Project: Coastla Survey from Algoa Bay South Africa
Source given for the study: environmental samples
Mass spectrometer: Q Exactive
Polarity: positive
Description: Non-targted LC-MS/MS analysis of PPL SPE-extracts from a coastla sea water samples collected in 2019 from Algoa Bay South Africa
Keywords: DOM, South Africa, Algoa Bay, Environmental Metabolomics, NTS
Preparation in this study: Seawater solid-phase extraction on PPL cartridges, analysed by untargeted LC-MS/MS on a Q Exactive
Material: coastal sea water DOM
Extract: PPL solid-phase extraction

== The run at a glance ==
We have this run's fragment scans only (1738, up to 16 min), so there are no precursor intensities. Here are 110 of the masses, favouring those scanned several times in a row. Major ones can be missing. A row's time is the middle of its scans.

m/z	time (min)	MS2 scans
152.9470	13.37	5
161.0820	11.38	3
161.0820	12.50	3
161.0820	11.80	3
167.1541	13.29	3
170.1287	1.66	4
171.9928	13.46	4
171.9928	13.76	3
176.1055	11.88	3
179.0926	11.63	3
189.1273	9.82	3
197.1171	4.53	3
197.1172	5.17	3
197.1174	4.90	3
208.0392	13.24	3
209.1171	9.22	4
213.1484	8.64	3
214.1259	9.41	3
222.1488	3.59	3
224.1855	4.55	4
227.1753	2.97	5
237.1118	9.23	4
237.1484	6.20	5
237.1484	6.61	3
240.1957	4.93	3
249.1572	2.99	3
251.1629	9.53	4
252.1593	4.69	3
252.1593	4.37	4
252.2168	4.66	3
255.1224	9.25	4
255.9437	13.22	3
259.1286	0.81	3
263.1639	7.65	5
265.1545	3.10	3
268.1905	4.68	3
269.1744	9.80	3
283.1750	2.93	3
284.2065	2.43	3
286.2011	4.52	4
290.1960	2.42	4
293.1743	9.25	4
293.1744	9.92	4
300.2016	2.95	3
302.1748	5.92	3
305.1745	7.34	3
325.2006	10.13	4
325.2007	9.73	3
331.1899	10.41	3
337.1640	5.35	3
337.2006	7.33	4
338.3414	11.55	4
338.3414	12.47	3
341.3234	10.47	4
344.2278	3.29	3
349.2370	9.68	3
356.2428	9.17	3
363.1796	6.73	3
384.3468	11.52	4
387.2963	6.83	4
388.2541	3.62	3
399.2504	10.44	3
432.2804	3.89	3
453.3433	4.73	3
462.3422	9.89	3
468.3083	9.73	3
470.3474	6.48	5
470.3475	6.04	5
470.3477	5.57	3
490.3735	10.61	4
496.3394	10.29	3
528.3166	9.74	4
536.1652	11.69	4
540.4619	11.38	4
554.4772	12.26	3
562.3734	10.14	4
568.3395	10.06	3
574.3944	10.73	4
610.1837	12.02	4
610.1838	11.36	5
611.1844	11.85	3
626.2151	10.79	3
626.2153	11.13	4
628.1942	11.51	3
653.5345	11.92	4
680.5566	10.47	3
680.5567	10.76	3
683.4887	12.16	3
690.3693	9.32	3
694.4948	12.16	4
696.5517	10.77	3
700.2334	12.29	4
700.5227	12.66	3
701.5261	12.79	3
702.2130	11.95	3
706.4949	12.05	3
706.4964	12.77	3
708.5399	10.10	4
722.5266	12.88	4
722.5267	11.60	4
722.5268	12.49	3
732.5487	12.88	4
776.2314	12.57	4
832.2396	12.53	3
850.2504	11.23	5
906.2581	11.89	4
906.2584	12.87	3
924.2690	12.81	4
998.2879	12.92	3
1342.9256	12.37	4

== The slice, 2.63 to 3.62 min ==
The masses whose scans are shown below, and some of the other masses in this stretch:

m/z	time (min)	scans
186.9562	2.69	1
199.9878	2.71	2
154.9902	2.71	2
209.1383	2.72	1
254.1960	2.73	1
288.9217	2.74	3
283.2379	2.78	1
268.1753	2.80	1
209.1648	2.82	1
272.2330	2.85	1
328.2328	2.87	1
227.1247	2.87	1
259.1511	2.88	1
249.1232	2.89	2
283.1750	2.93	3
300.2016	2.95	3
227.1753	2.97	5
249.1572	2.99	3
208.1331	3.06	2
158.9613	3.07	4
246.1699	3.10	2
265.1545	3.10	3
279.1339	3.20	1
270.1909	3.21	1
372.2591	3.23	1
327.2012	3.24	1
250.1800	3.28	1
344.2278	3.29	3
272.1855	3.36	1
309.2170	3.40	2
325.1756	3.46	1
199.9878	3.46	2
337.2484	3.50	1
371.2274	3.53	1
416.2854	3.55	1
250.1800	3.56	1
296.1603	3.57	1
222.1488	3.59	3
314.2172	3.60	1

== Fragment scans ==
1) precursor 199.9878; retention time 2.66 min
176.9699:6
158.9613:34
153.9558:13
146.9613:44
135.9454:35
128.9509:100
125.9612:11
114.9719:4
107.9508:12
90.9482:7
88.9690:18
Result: Reads as inorganic or metal-containing ion. Confidence 0.80.

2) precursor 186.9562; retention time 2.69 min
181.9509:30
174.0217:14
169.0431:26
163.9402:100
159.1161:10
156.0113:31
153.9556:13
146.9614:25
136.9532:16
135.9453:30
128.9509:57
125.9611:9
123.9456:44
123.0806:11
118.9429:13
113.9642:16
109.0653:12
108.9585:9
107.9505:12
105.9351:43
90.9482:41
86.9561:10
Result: Reads as inorganic or metal-containing ion. Confidence 0.80.

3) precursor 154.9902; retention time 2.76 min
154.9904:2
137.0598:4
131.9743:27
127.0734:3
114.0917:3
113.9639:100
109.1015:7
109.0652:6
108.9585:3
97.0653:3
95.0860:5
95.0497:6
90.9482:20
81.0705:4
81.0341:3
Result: Probably not a sample metabolite as such: iron adduct ion, FeC4H7N2O+. Confidence 0.92.

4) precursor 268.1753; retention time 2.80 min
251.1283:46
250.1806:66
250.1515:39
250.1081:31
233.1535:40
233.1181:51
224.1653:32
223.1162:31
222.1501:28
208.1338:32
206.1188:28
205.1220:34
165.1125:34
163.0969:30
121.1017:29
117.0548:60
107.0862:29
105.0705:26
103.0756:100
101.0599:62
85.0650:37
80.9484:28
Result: Ion formula probably C11H26NO6+. This scan alone may not settle the call.

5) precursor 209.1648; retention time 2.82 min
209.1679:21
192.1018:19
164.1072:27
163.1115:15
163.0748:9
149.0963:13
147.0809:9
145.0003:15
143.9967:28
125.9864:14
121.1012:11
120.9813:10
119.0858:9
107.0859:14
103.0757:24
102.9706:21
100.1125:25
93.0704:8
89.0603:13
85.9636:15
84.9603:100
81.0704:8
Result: Ion formula probably C12H21N2O+. This ion alone may not settle the call. Much of the strong signal is not assigned to this ion.

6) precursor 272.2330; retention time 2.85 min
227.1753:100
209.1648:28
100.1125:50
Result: Tentative formulas, best first: C14H30N3O2+ 0.77. If right, neutral C14H29N3O2, [M+H]+. Assuming C14H30N3O2+: assigned product ions: 227.1753 C12H23N2O2+, 209.1648 C12H21N2O+, 100.1125 C6H14N+. Losses from the precursor: C2H7N to 227.1753.

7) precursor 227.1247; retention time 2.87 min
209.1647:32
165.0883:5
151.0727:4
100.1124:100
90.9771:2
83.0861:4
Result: Ion formula probably C8H15N6O2+. This ion alone may not settle the call. Confidence 0.65.
Peaks: 165.0883 = C6H9N6+

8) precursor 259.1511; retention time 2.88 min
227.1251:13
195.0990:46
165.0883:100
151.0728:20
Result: Likely formula C9H18N6O3 ([M+H]+, ion C9H19N6O3+). Confidence 0.97. Likely class: Triazines.
Peaks: 165.0883 = C6H9N6+; 195.0990 = C7H11N6O+; 227.1251 = C8H15N6O2+
Ranked candidates for C9H18N6O3 [M+H]+: COCNc1nc(NCOC)nc(NCOC)n1 (0.45); COCNc1nc(N)nc(N(COC)COC)n1 (0.24); none of these (0.31)

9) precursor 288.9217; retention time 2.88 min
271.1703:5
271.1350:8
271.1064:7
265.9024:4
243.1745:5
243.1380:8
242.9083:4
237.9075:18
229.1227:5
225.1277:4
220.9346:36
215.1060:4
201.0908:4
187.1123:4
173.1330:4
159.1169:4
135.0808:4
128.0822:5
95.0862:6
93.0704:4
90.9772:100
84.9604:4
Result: Reads as inorganic or metal-containing ion. This scan alone may not settle the call. Confidence 0.78.

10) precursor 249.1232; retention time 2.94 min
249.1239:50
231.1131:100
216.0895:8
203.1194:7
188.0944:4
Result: Likely formula C13H16N2O3 ([M+H]+, ion C13H17N2O3+). Confidence 0.73.
Peaks: 203.1194 = C12H15N2O+; 231.1131 = C13H15N2O2+; 249.1239 = C13H17N2O3+ precursor
Ranked candidates for C13H16N2O3 [M+H]+: CC1=C(N2CC2)C(=O)C(CCO)=C(N2CC2)C1=O (0.07); Cc1c(CO)c2c(n1C)C(=O)C=C(N(C)C)C2=O (0.07); none of these (0.86)

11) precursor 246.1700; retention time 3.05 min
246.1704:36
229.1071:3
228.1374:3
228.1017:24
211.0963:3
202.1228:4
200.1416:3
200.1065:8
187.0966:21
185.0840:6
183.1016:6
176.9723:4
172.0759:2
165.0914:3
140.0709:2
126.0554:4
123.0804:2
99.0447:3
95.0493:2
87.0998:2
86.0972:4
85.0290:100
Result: Ion formula C12H24NO4+; adduct and structure open. Confidence 0.97.
Peaks: 85.0290 = C4H5O2+; 183.1016 = C10H15O3+; 187.0966 = C9H15O4+; 246.1704 = C12H24NO4+ precursor

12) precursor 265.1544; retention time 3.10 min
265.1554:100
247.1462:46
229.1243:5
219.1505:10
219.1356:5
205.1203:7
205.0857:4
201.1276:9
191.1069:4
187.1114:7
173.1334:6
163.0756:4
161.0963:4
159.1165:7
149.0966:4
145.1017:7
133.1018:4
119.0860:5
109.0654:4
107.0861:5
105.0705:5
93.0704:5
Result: Ion formula C14H21N2O3+; adduct and structure open.

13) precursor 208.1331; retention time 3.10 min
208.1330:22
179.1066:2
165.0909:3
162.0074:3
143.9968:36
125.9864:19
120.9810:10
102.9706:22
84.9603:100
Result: Ion formula C12H18NO2+; adduct and structure open. This scan alone may not settle the call. Much of the strong signal is not assigned to this ion.

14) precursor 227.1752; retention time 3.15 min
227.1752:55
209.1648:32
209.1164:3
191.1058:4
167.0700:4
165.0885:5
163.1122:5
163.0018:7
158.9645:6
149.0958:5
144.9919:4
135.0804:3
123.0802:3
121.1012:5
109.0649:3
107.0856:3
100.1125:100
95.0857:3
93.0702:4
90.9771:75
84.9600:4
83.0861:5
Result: Tentatively 1,8-diazacyclotetradecane-2,7-dione, O=C1CCCCC(=O)NCCCCCCN1 (C12H22N2O2, [M+H]+). Confidence 0.61.
Peaks: 83.0861 = C6H11+; 93.0702 = C7H9+; 100.1125 = C6H14N+; 121.1012 = C9H13+; 149.0958 = C10H13O+; 163.1122 = C11H15O+; 209.1648 = C12H21N2O+; 227.1752 = C12H23N2O2+ precursor
Ranked candidates for C12H22N2O2 [M+H]+: 1,8-diazacyclotetradecane-2,7-dione, O=C1CCCCC(=O)NCCCCCCN1 (0.61); none of these (0.39)

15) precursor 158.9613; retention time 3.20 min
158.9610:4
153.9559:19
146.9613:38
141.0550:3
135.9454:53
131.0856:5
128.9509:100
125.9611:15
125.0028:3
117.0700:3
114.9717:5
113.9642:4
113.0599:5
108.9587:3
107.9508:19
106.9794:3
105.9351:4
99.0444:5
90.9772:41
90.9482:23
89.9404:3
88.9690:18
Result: Reads as salt cluster ion. Confidence 0.80.

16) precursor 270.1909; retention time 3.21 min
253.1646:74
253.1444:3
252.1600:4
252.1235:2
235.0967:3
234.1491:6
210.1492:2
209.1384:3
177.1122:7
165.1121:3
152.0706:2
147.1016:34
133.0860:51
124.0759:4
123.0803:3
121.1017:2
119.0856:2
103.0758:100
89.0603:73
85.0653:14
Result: 2,5,8,11,14-Pentaoxahexadecan-16-ol, COCCOCCOCCOCCOCCO; C11H24O6, [M+NH4]+. No standard was run. Confidence 0.94. Likely class: Organooxygen compounds.
Peaks: 85.0653 = C5H9O+; 89.0603 = C4H9O2+; 103.0758 = C5H11O2+ (piece *CCOCCOC); 133.0860 = C6H13O3+; 147.1016 = C7H15O3+ (piece *CCOCCOCCOC); 177.1122 = C8H17O4+; 253.1646 = C11H25O6+
Ranked candidates for C11H24O6 [M+NH4]+: 2,5,8,11,14-Pentaoxahexadecan-16-ol, COCCOCCOCCOCCOCCO (0.94); none of these (0.06)

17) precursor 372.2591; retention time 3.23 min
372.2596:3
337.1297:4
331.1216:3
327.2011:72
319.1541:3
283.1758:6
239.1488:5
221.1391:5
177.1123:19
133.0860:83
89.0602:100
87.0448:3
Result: Likely formula C16H34O8 ([M+NH4]+, ion C16H38NO8+). Confidence 0.95. Likely class: Organooxygen compounds.
Peaks: 89.0602 = C4H9O2+; 133.0860 = C6H13O3+; 177.1123 = C8H17O4+; 239.1488 = C10H23O6+; 283.1758 = C12H27O7+; 327.2011 = C14H31O8+; 372.2596 = C16H38NO8+ precursor
Ranked candidates for C16H34O8 [M+NH4]+: CCOCCOCCOCCOCCOCCOCCOCCO (0.20); none of these (0.80)

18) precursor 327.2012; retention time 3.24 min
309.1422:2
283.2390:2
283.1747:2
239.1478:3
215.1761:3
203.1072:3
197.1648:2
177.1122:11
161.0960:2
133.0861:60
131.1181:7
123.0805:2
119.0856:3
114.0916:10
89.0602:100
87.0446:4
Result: heptaethylene glycol, OCCOCCOCCOCCOCCOCCOCCO; C14H30O8, [M+H]+. No standard was run. Confidence 0.95. Likely class: Organooxygen compounds.
Peaks: 87.0446 = C4H7O2+; 89.0602 = C4H9O2+ (piece *CCOCCO); 133.0861 = C6H13O3+ (piece *CCOCCOCCO); 177.1122 = C8H17O4+ (piece *CCOCCOCCOCCO)
Ranked candidates for C14H30O8 [M+H]+: heptaethylene glycol, OCCOCCOCCOCCOCCOCCOCCO (0.95); none of these (0.05)

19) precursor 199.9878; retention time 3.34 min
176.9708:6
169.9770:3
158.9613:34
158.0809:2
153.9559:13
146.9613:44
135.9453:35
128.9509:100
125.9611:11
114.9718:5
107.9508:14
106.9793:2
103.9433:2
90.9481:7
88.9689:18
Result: Reads as inorganic or metal-containing ion. Confidence 0.80.

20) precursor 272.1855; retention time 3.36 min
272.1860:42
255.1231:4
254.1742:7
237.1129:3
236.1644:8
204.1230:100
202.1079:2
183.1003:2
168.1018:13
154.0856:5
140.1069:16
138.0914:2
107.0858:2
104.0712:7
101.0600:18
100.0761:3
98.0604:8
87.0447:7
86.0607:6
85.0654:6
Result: Ion formula probably C14H26NO4+. Confidence 0.80.
Peaks: 85.0654 = C5H9O+; 86.0607 = C4H8NO+; 87.0447 = C4H7O2+; 98.0604 = C5H8NO+; 101.0600 = C5H9O2+; 104.0712 = C4H10NO2+; 140.1069 = C8H14NO+; 168.1018 = C9H14NO2+; 204.1230 = C9H18NO4+; 236.1644 = C14H22NO2+; 272.1860 = C14H26NO4+ precursor

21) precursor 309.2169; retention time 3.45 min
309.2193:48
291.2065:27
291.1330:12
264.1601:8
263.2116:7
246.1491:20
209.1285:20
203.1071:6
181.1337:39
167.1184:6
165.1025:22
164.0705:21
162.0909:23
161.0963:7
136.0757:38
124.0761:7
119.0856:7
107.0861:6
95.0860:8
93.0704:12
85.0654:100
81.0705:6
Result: Likely formula C17H28N2O3 ([M+H]+, ion C17H29N2O3+). Confidence 0.75.
Peaks: 81.0705 = C6H9+; 85.0654 = C5H9O+; 93.0704 = C7H9+; 95.0860 = C7H11+; 107.0861 = C8H11+; 119.0856 = C9H11+; 124.0761 = C7H10NO+; 136.0757 = C8H10NO+; 161.0963 = C11H13O+; 162.0909 = C10H12NO+; 164.0705 = C9H10NO2+; 165.1025 = C9H13N2O+; 167.1184 = C9H15N2O+; 181.1337 = C10H17N2O+; 209.1285 = C11H17N2O2+; 246.1491 = C15H20NO2+; 263.2116 = C16H27N2O+; 264.1601 = C15H22NO3+; 291.2065 = C17H27N2O2+; 309.2193 = C17H29N2O3+ precursor

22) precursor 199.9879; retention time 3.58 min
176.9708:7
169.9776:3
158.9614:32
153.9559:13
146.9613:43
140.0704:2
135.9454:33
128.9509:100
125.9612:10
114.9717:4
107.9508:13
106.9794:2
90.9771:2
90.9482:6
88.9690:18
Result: Reads as inorganic or metal-containing ion. Confidence 0.80.

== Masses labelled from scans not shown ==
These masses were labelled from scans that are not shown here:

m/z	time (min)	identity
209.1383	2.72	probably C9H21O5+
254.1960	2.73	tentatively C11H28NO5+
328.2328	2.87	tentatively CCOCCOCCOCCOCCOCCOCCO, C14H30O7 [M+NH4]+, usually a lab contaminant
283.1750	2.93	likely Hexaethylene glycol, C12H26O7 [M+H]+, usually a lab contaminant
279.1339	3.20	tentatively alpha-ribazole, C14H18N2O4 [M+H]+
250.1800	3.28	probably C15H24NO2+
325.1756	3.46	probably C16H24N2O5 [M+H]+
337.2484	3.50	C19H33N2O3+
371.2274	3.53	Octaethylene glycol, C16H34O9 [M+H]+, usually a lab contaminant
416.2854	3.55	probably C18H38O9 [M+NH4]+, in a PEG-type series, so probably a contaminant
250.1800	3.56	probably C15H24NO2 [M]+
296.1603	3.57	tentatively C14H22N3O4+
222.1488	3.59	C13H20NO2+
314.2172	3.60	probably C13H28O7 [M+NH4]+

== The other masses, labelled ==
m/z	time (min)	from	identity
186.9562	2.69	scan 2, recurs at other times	probably an inorganic or metal-containing ion (perhaps background, or a peak's tail)
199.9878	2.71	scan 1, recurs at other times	probably an inorganic or metal-containing ion (perhaps background, or a peak's tail)
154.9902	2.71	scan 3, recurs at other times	probably an iron adduct ion (perhaps background, or a peak's tail)
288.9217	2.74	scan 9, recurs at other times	probably an inorganic or metal-containing ion (perhaps background, or a peak's tail)
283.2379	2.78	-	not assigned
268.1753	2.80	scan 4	tentatively C11H26NO6+
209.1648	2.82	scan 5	tentatively C12H21N2O+ (the spectrum may be mixed)
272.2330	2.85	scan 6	not assigned
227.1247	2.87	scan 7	tentatively C8H15N6O2+
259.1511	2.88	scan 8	probably C9H18N6O3 [M+H]+
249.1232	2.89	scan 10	probably C13H16N2O3 [M+H]+
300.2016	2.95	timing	probably [M+NH4]+ of the molecule that gives 283.1750 (likely Hexaethylene glycol), usually a lab contaminant
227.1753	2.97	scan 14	tentatively 1,8-diazacyclotetradecane-2,7-dione, C12H22N2O2 [M+H]+, usually a lab contaminant
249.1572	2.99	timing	probably [M+Na]+ of the molecule that gives 227.1753 (tentatively 1,8-diazacyclotetradecane-2,7-dione), usually a lab contaminant
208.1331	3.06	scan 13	probably C12H18NO2+ (the spectrum may be mixed)
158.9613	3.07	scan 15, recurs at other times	probably a salt cluster ion (perhaps background, or a peak's tail)
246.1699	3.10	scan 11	C12H24NO4+
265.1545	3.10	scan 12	probably C14H21N2O3+
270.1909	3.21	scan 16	2,5,8,11,14-Pentaoxahexadecan-16-ol, C11H24O6 [M+NH4]+, usually a lab contaminant
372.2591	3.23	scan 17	probably C16H34O8 [M+NH4]+, in a PEG-type series, so probably a contaminant
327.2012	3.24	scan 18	heptaethylene glycol, C14H30O8 [M+H]+, usually a lab contaminant
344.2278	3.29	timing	probably [M+NH4]+ of the molecule that gives 327.2012 (heptaethylene glycol), usually a lab contaminant
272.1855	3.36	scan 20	tentatively C14H26NO4+
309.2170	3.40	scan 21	probably C17H28N2O3 [M+H]+
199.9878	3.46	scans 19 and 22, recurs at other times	probably an inorganic or metal-containing ion (perhaps background, or a peak's tail)

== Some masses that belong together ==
- At 2.93 min, 2 masses probably come from one molecule, likely Hexaethylene glycol (C12H26O7), usually a lab contaminant: 283.1750 [M+H]+ and 300.2016 [M+NH4]+.
- At 2.97 min, 2 masses probably come from one molecule, tentatively 1,8-diazacyclotetradecane-2,7-dione (C12H22N2O2), usually a lab contaminant: 227.1753 [M+H]+ and 249.1572 [M+Na]+.
- At 3.24 min, 2 masses probably come from one molecule, heptaethylene glycol (C14H30O8), usually a lab contaminant: 327.2012 [M+H]+ and 344.2278 [M+NH4]+.